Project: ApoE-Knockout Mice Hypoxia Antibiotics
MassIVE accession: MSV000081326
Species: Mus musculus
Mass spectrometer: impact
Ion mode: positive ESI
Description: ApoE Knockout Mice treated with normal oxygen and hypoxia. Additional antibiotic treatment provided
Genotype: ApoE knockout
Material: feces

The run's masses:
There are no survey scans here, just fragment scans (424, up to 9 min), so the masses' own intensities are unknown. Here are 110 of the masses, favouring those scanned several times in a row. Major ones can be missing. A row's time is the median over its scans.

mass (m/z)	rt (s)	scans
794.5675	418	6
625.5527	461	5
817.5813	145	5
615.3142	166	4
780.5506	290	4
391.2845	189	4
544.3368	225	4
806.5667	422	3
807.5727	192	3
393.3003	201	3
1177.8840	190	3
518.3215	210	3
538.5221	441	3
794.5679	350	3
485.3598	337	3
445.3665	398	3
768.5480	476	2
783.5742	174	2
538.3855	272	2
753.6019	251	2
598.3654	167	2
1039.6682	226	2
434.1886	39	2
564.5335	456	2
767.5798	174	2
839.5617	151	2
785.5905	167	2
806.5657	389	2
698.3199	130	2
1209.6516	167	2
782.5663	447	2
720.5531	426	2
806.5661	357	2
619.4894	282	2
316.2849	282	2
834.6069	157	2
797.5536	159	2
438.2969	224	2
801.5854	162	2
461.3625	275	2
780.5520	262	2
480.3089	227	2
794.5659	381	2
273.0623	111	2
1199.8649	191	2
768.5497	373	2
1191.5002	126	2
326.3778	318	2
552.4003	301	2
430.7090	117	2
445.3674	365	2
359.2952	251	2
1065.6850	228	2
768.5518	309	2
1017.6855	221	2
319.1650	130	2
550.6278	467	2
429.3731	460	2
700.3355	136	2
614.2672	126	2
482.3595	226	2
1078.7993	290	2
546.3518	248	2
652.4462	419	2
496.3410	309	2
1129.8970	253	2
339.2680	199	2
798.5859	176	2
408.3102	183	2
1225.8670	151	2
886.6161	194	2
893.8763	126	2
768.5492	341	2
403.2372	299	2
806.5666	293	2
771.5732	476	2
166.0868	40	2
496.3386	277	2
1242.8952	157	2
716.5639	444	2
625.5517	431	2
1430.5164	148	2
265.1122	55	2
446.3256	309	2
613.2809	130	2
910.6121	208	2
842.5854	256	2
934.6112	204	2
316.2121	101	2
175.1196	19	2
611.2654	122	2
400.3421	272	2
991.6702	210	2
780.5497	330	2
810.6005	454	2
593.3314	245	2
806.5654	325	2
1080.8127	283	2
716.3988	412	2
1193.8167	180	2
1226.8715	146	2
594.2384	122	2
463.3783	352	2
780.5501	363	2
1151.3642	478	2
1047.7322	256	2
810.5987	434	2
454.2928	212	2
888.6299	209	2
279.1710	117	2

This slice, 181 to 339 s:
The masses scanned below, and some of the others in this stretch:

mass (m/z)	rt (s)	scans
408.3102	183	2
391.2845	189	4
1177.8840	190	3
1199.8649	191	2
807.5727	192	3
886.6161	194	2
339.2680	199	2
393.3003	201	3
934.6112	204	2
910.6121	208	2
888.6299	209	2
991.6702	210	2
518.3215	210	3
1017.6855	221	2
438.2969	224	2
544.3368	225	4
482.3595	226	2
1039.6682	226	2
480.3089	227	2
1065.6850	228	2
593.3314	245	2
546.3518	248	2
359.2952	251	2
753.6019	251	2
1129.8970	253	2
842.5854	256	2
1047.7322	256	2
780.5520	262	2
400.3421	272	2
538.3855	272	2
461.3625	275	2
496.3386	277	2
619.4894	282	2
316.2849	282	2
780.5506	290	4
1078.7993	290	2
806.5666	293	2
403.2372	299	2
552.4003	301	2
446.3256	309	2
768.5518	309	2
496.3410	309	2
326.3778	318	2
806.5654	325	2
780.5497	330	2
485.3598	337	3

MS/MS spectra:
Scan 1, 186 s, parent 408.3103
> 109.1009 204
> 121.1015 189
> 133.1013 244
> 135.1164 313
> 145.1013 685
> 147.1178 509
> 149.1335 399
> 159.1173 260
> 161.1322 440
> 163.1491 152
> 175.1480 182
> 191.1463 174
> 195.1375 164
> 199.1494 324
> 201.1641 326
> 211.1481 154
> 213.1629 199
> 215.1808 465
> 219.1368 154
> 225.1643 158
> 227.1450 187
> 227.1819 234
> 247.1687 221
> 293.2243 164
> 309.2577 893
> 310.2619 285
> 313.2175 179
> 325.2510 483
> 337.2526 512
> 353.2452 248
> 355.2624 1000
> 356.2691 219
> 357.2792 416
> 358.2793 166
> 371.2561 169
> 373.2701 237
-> Ion formula C24H42NO4+; adduct and structure open. Class: Steroids and steroid derivatives. This scan alone may not settle the call.
Assigned peaks: 109.1009 C8H13+; 121.1015 C9H13+; 133.1013 C10H13+; 135.1164 C10H15+; 145.1013 C11H13+; 147.1178 C11H15+; 149.1335 C11H17+; 159.1173 C12H15+; 161.1322 C12H17+; 163.1491 C12H19+; 175.1480 C13H19+; 195.1375 C12H19O2+; 199.1494 C15H19+; 201.1641 C15H21+; 211.1481 C16H19+; 213.1629 C16H21+; 215.1808 C16H23+; 247.1687 C16H23O2+; 309.2577 C23H33+; 313.2175 C21H29O2+; 325.2510 C23H33O+; 337.2526 C24H33O+; 355.2624 C24H35O2+ loss of 2 H2O + NH3

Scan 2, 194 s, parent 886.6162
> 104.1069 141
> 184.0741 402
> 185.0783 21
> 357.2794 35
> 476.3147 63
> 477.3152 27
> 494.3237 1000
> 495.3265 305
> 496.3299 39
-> Tentative composition C48H89NO11P+. This scan alone may not settle the call.
Assigned peaks: 104.1069 C5H14NO+; 184.0741 C5H15NO4P+; 494.3237 C24H49NO7P+

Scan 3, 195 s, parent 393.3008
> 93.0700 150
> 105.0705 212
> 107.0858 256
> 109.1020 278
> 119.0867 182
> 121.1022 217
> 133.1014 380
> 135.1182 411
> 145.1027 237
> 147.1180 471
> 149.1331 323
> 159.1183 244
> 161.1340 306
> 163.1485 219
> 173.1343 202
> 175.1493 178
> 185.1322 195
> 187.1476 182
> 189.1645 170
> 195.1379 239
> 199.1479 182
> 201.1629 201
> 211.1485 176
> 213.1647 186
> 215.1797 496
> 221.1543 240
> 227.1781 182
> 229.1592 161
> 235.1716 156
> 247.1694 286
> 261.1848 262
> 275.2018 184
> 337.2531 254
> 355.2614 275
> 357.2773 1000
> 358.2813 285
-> Tentatively Deoxycholic acid, CC(CCC(=O)O)C1CCC2C3CCC4CC(O)CCC4(C)C3CC(O)C12C or a related isomer (C24H40O4, [M+H]+). Class: Steroids and steroid derivatives.
Assigned peaks: 93.0700 C7H9+; 105.0705 C8H9+; 107.0858 C8H11+; 109.1020 C8H13+; 119.0867 C9H11+; 121.1022 C9H13+; 133.1014 C10H13+; 135.1182 C10H15+; 145.1027 C11H13+; 147.1180 C11H15+; 149.1331 C11H17+; 159.1183 C12H15+; 161.1340 C12H17+; 163.1485 C12H19+; 173.1343 C13H17+; 175.1493 C13H19+; 185.1322 C14H17+; 187.1476 C14H19+; 189.1645 C14H21+; 195.1379 C12H19O2+; 199.1479 C15H19+; 201.1629 C15H21+; 211.1485 C16H19+; 213.1647 C16H21+; 215.1797 C16H23+; 221.1543 C14H21O2+; 235.1716 C15H23O2+; 247.1694 C16H23O2+; 261.1848 C17H25O2+; 275.2018 C18H27O2+; 357.2773 C24H37O2+ loss of 2 H2O
Structure candidates for C24H40O4 [M+H]+, most likely first: Deoxycholic acid, CC(CCC(=O)O)C1CCC2C3CCC4CC(O)CCC4(C)C3CC(O)C12C: 37%; Hyodeoxycholic acid, CC(CCC(=O)O)C1CCC2C3CC(O)C4CC(O)CCC4(C)C3CCC12C: 11%; ChenoDeoxyCholic acid, CC(CCC(=O)O)C1CCC2C3C(O)CC4CC(O)CCC4(C)C3CCC12C: 11%; CC(CCC(=O)O)C1CCC2C3CCC4CC(O)CCC4(C)C3C(O)CC12C: 4%; none of these: 37%

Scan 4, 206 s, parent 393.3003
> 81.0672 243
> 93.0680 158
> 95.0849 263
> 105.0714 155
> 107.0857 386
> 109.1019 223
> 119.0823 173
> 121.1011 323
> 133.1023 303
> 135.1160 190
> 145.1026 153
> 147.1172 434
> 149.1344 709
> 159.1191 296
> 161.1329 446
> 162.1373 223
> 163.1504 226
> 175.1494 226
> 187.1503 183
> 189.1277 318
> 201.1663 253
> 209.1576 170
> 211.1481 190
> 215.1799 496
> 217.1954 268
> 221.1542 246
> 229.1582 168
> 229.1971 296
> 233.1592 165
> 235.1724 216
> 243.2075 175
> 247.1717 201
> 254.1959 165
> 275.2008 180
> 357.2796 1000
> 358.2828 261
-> Tentatively Deoxycholic acid, CC(CCC(=O)O)C1CCC2C3CCC4CC(O)CCC4(C)C3CC(O)C12C or a related isomer (C24H40O4, [M+H]+). Class: Steroids and steroid derivatives.
Assigned peaks: 95.0849 C7H11+; 105.0714 C8H9+; 107.0857 C8H11+; 109.1019 C8H13+; 121.1011 C9H13+; 133.1023 C10H13+; 135.1160 C10H15+; 145.1026 C11H13+; 147.1172 C11H15+; 161.1329 C12H17+; 175.1494 C13H19+; 189.1277 C13H17O+; 211.1481 C16H19+; 215.1799 C16H23+; 217.1954 C16H25+; 221.1542 C14H21O2+; 229.1971 C17H25+; 247.1717 C16H23O2+; 275.2008 C18H27O2+; 357.2796 C24H37O2+ loss of 2 H2O
Structure candidates for C24H40O4 [M+H]+, most likely first: Deoxycholic acid, CC(CCC(=O)O)C1CCC2C3CCC4CC(O)CCC4(C)C3CC(O)C12C: 36%; Hyodeoxycholic acid, CC(CCC(=O)O)C1CCC2C3CC(O)C4CC(O)CCC4(C)C3CCC12C: 11%; ChenoDeoxyCholic acid, CC(CCC(=O)O)C1CCC2C3C(O)CC4CC(O)CCC4(C)C3CCC12C: 11%; CC(CCC(=O)O)C1CCC2C3CCC4CC(O)CCC4(C)C3C(O)CC12C: 4%; none of these: 38%

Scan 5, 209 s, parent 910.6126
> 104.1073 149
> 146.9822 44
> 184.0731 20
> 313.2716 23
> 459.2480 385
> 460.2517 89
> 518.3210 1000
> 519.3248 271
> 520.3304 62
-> Tentative composition C48H90NNaO11P+. This ion alone may not settle the call.
Assigned peaks: 104.1073 C5H14NO+; 146.9822 C2H5NaO4P+; 518.3210 C24H50NNaO7P+

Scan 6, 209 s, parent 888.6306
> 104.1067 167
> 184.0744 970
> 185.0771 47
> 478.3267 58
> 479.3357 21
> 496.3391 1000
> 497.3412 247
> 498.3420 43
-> C48H91NO11P+; most likely C48H90NO11P as [M+H]+. No structure assigned.
Assigned peaks: 104.1067 C5H14NO+; 184.0744 C5H15NO4P+; 496.3391 C24H51NO7P+
Structure candidates for C48H90NO11P [M+H]+, most likely first: CCCCCCCCCCCCCCCCCCCC(=O)OCC(COP(=O)([O-])OCC[N+](C)(C)C)OC(=O)CCCCCCC1C(O)CC(=O)C1C=CC(O)CCCCC: 4%; CCCCCCCCCCCCCCCCCCCC(=O)OC(COC(=O)CCCCCCC1C(O)CC(=O)C1C=CC(O)CCCCC)COP(=O)([O-])OCC[N+](C)(C)C: 4%; CCCCCCCCCCCCCCCC(=O)OCC(COP(=O)([O-])OCC[N+](C)(C)C)OC(=O)CCCCCCCCCCC1C(=O)CC(O)C1C=CC(O)CCCCC (in silico): 3%; none of these: 89%

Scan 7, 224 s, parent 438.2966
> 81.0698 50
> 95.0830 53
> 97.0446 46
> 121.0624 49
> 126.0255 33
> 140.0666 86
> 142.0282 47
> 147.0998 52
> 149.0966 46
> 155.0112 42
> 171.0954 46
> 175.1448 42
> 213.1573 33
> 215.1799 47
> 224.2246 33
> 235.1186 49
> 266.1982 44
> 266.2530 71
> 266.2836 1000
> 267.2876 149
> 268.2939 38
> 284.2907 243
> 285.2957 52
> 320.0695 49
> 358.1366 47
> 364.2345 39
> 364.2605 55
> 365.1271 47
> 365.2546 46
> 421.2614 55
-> Tentatively the lipid LPE O-16:1 (C21H44NO6P, [M+H]+). This scan alone may not settle the call.
Assigned peaks: 81.0698 C6H9+; 149.0966 C10H13O+; 155.0112 C3H8O5P+; 215.1799 C16H23+; 266.2836 C18H36N+; 364.2605 C18H39NO4P+ loss of C3H6O2

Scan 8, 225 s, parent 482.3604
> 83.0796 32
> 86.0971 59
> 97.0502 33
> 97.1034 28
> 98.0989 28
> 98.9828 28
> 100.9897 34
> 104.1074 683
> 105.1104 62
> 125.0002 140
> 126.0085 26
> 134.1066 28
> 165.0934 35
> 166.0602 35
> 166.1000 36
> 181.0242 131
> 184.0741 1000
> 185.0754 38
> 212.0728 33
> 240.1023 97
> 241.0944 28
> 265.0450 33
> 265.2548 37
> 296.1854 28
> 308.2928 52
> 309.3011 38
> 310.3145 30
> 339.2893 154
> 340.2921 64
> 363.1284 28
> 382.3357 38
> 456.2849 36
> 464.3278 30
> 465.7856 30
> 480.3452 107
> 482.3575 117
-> Likely the lipid LPC O-16:0 (C24H52NO6P, [M+H]+).
Assigned peaks: 86.0971 C5H12N+; 104.1074 C5H14NO+; 125.0002 C2H6O4P+; 184.0741 C5H15NO4P+; 339.2893 C21H39O3+; 482.3575 precursor

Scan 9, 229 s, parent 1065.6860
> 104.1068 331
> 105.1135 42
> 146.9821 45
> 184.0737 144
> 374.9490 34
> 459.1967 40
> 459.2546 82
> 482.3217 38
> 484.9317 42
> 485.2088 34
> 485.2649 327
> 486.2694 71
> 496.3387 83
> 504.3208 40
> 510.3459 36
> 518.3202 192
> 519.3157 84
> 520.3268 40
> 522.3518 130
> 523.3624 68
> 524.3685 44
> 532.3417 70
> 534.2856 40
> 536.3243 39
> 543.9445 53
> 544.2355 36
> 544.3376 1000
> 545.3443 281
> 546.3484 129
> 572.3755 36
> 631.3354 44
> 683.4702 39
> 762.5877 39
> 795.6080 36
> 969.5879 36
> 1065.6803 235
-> Ion formula C52H104N2NaO14P2+; adduct and structure open. Much of the strong signal is not assigned to this ion.

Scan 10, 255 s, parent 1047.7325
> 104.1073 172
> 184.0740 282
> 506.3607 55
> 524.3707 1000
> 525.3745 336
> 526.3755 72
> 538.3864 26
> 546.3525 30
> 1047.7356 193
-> Ion formula C52H109N2O14P2+; adduct and structure open. Much of the strong signal is not assigned to this ion.

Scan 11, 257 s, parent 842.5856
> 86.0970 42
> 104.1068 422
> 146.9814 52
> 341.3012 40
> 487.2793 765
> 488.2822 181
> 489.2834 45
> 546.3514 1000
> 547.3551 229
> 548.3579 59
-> Tentative composition C46H85NO10P+. This scan alone may not settle the call.
Assigned peaks: 86.0970 C5H12N+; 104.1068 C5H14NO+

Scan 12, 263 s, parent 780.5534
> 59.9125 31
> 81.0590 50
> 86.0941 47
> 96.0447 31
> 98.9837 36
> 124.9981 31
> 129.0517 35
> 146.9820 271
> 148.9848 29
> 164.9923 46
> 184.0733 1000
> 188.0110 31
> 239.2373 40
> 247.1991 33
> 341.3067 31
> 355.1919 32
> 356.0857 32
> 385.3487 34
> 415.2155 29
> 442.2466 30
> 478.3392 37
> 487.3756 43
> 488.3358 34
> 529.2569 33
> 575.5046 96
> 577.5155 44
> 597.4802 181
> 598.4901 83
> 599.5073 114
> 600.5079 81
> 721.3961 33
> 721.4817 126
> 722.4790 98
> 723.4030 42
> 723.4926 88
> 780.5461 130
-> Tentative composition C42H80NNaO8P+. Class: Glycerophospholipids.
Assigned peaks: 146.9820 C2H5NaO4P+; 164.9923 C2H7NaO5P+; 239.2373 C16H31O+; 600.5079 C33H72NNaO4P+; 721.4817 C39H71NaO8P+ loss of C3H9N; 722.4790 C38H70NNaO8P+ loss of C4H10; 723.4926 C39H73NaO8P+ loss of C3H7N; 780.5461 precursor

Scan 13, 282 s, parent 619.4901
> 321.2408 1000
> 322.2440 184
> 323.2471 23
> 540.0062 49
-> Tentative composition C36H68NaO6+.

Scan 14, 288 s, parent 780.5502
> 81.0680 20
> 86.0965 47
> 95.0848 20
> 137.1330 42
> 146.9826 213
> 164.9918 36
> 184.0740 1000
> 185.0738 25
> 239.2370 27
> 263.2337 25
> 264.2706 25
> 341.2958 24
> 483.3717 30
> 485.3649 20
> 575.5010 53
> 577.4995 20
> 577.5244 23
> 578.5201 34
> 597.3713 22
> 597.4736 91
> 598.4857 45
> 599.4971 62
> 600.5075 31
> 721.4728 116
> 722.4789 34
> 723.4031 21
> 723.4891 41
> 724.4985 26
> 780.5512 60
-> Tentative composition C42H80NNaO8P+. Class: Glycerophospholipids.
Assigned peaks: 86.0965 C5H12N+; 137.1330 C10H17+; 146.9826 C2H5NaO4P+; 780.5512 precursor

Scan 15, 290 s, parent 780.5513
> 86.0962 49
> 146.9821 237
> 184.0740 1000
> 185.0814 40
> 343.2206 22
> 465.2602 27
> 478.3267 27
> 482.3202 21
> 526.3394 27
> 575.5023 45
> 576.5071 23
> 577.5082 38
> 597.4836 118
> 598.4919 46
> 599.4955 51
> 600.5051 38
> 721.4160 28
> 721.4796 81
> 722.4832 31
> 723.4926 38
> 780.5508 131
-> Tentative composition C42H80NNaO8P+. Class: Glycerophospholipids.
Assigned peaks: 86.0962 C5H12N+; 146.9821 C2H5NaO4P+; 598.4919 C33H70NNaO4P+; 721.4796 C39H71NaO8P+ loss of C3H9N; 780.5508 precursor

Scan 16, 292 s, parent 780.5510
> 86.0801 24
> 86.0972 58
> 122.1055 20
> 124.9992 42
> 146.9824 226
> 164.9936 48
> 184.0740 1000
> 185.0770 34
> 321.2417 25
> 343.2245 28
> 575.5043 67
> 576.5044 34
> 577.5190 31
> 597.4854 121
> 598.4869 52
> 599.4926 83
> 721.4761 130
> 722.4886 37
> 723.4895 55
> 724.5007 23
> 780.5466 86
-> Tentative composition C42H80NNaO8P+. Class: Glycerophospholipids.
Assigned peaks: 86.0972 C5H12N+; 146.9824 C2H5NaO4P+; 164.9936 C2H7NaO5P+; 721.4761 C39H71NaO8P+ loss of C3H9N; 780.5466 precursor

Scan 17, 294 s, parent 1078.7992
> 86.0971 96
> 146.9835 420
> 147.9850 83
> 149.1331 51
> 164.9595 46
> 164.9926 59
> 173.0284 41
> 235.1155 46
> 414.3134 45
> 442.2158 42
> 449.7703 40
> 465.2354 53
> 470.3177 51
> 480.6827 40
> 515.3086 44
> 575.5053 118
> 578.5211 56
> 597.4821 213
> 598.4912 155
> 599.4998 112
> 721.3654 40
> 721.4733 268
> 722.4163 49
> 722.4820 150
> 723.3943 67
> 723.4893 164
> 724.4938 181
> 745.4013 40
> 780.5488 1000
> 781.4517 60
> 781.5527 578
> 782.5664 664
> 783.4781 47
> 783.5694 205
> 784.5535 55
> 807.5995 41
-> Low-mass fragments fit 149.1331 C11H17+, 86.0971 C5H12N+.

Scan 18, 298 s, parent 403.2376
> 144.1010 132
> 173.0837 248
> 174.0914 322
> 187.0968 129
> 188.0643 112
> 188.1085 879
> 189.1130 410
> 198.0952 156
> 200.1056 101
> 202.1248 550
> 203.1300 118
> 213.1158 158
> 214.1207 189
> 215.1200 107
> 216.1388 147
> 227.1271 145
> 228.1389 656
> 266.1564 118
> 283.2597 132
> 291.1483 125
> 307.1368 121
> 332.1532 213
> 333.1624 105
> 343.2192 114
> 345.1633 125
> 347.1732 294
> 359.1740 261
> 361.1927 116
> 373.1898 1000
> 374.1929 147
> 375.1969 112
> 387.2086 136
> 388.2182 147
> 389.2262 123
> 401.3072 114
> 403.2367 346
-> The ion at 202.1248 would be the monomer if this is a proton-bound dimer. Neutral losses: C3H6 to 361.1927, C2H4O2 to 343.2192.

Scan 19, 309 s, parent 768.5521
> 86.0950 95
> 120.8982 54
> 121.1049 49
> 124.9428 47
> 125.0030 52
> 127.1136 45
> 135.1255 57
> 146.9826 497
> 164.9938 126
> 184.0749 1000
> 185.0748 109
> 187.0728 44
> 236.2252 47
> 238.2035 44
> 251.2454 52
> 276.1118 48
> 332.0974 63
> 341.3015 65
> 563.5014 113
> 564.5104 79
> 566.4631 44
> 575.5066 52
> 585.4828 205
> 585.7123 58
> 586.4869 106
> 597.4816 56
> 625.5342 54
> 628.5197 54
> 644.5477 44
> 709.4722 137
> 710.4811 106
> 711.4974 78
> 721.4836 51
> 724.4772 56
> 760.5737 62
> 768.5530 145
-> Tentative composition C43H79NO8P+. Class: Glycerophospholipids.
Assigned peaks: 187.0728 C5H16O5P+; 563.5014 C36H67O4+; 564.5104 C32H71NO4P+; 575.5066 C37H67O4+; 586.4869 C37H64NO4+; 625.5342 C38H74O4P+; 710.4811 C39H69NO8P+ loss of C4H10; 711.4974 C40H72O8P+ loss of C3H7N; 768.5530 precursor

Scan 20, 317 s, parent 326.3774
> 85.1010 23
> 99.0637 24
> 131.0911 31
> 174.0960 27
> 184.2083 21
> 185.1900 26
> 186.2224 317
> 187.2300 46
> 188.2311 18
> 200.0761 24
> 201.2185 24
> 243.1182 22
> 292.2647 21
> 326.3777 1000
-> [M]+ of C22H48N; probably Didecyl-dimethylammonium, CCCCCCCCCC[N+](C)(C)CCCCCCCCCC or a near isomer. Class: Organonitrogen compounds.
Assigned peaks: 85.1010 C6H13+; 186.2224 C12H28N+; 326.3777 precursor
Structure candidates for C22H48N [M]+, most likely first: Didecyl-dimethylammonium, CCCCCCCCCC[N+](C)(C)CCCCCCCCCC: 34%; none of these: 66%

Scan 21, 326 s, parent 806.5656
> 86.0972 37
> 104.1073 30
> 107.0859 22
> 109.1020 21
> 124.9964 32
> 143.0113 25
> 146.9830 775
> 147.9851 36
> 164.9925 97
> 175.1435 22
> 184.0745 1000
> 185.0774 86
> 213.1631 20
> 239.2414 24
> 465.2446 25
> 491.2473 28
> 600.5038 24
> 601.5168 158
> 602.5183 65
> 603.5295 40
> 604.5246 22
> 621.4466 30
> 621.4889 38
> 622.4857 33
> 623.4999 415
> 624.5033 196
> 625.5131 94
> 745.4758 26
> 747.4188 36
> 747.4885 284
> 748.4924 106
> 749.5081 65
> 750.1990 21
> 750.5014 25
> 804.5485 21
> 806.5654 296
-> Tentative composition C44H82NNaO8P+. Class: Glycerophospholipids.
Assigned peaks: 146.9830 C2H5NaO4P+; 164.9925 C2H7NaO5P+; 749.5081 C41H75NaO8P+ loss of C3H7N; 806.5654 precursor

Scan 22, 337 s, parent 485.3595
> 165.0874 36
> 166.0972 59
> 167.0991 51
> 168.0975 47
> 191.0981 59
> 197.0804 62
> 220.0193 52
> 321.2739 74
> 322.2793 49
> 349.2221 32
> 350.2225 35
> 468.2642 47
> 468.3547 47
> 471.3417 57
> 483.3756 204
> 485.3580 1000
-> Tentative composition C29H50NaO4+. This ion alone may not settle the call.

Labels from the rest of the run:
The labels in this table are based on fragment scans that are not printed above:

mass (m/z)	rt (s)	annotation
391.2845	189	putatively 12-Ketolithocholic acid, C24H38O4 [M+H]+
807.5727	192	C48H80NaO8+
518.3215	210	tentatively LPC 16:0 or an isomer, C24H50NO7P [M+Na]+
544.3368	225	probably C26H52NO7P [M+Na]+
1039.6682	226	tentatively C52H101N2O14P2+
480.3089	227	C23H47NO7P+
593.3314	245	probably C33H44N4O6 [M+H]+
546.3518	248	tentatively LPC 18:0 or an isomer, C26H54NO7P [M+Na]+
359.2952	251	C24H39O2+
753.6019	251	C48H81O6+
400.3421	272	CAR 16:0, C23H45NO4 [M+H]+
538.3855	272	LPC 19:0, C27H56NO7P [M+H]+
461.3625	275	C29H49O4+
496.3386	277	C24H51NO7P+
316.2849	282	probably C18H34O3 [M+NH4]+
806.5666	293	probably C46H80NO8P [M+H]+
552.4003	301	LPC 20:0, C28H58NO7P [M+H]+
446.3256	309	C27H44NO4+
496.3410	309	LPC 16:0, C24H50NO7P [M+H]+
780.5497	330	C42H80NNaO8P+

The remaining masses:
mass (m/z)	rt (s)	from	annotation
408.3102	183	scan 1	probably C24H42NO4+
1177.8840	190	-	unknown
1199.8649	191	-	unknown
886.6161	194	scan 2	tentatively C48H89NO11P+
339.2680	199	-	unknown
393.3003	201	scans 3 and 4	tentatively Deoxycholic acid or an isomer, C24H40O4 [M+H]+
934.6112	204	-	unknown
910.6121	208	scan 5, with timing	probably [M+Na]+ of the molecule that gives 888.6299 (C48H90NO11P)
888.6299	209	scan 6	probably C48H90NO11P [M+H]+
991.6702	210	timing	probably [2M+H]+ of the molecule that gives 518.3215 (tentatively LPC 16:0 or an isomer)
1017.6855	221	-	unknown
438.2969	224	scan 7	tentatively LPE O-16:1, C21H44NO6P [M+H]+
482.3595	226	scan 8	likely LPC O-16:0, C24H52NO6P [M+H]+
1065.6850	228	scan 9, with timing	probably [2M+Na]+ of the molecule that gives 544.3368 (C26H52NO7P)
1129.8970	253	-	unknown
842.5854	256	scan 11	tentatively C46H85NO10P+
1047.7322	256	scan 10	probably C52H109N2O14P2+ (the spectrum may be mixed)
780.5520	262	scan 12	tentatively C42H80NNaO8P+
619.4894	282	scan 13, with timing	probably [2M+Na]+ of the molecule that gives 316.2849 (C18H34O3)
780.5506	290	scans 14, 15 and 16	tentatively C42H80NNaO8P+
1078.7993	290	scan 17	unknown
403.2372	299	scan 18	unknown
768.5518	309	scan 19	tentatively C43H79NO8P+
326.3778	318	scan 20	likely Didecyl-dimethylammonium or an isomer, C22H48N [M]+, usually a lab contaminant
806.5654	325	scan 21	tentatively C44H82NNaO8P+
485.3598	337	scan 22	tentatively C29H50NaO4+

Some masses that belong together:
- At 209 s, 2 masses probably come from one molecule, C48H90NO11P: 888.6299 [M+H]+ and 910.6121 [M+Na]+.
- At 210 s, 2 masses probably come from one molecule, tentatively LPC 16:0 or an isomer (C24H50NO7P): 518.3215 [M+Na]+ and 991.6702 [2M+H]+.
- At 225 s, 2 masses probably come from one molecule, C26H52NO7P: 544.3368 [M+Na]+ and 1065.6850 [2M+Na]+.
- At 282 s, 2 masses probably come from one molecule, C18H34O3: 316.2849 [M+NH4]+ and 619.4894 [2M+Na]+.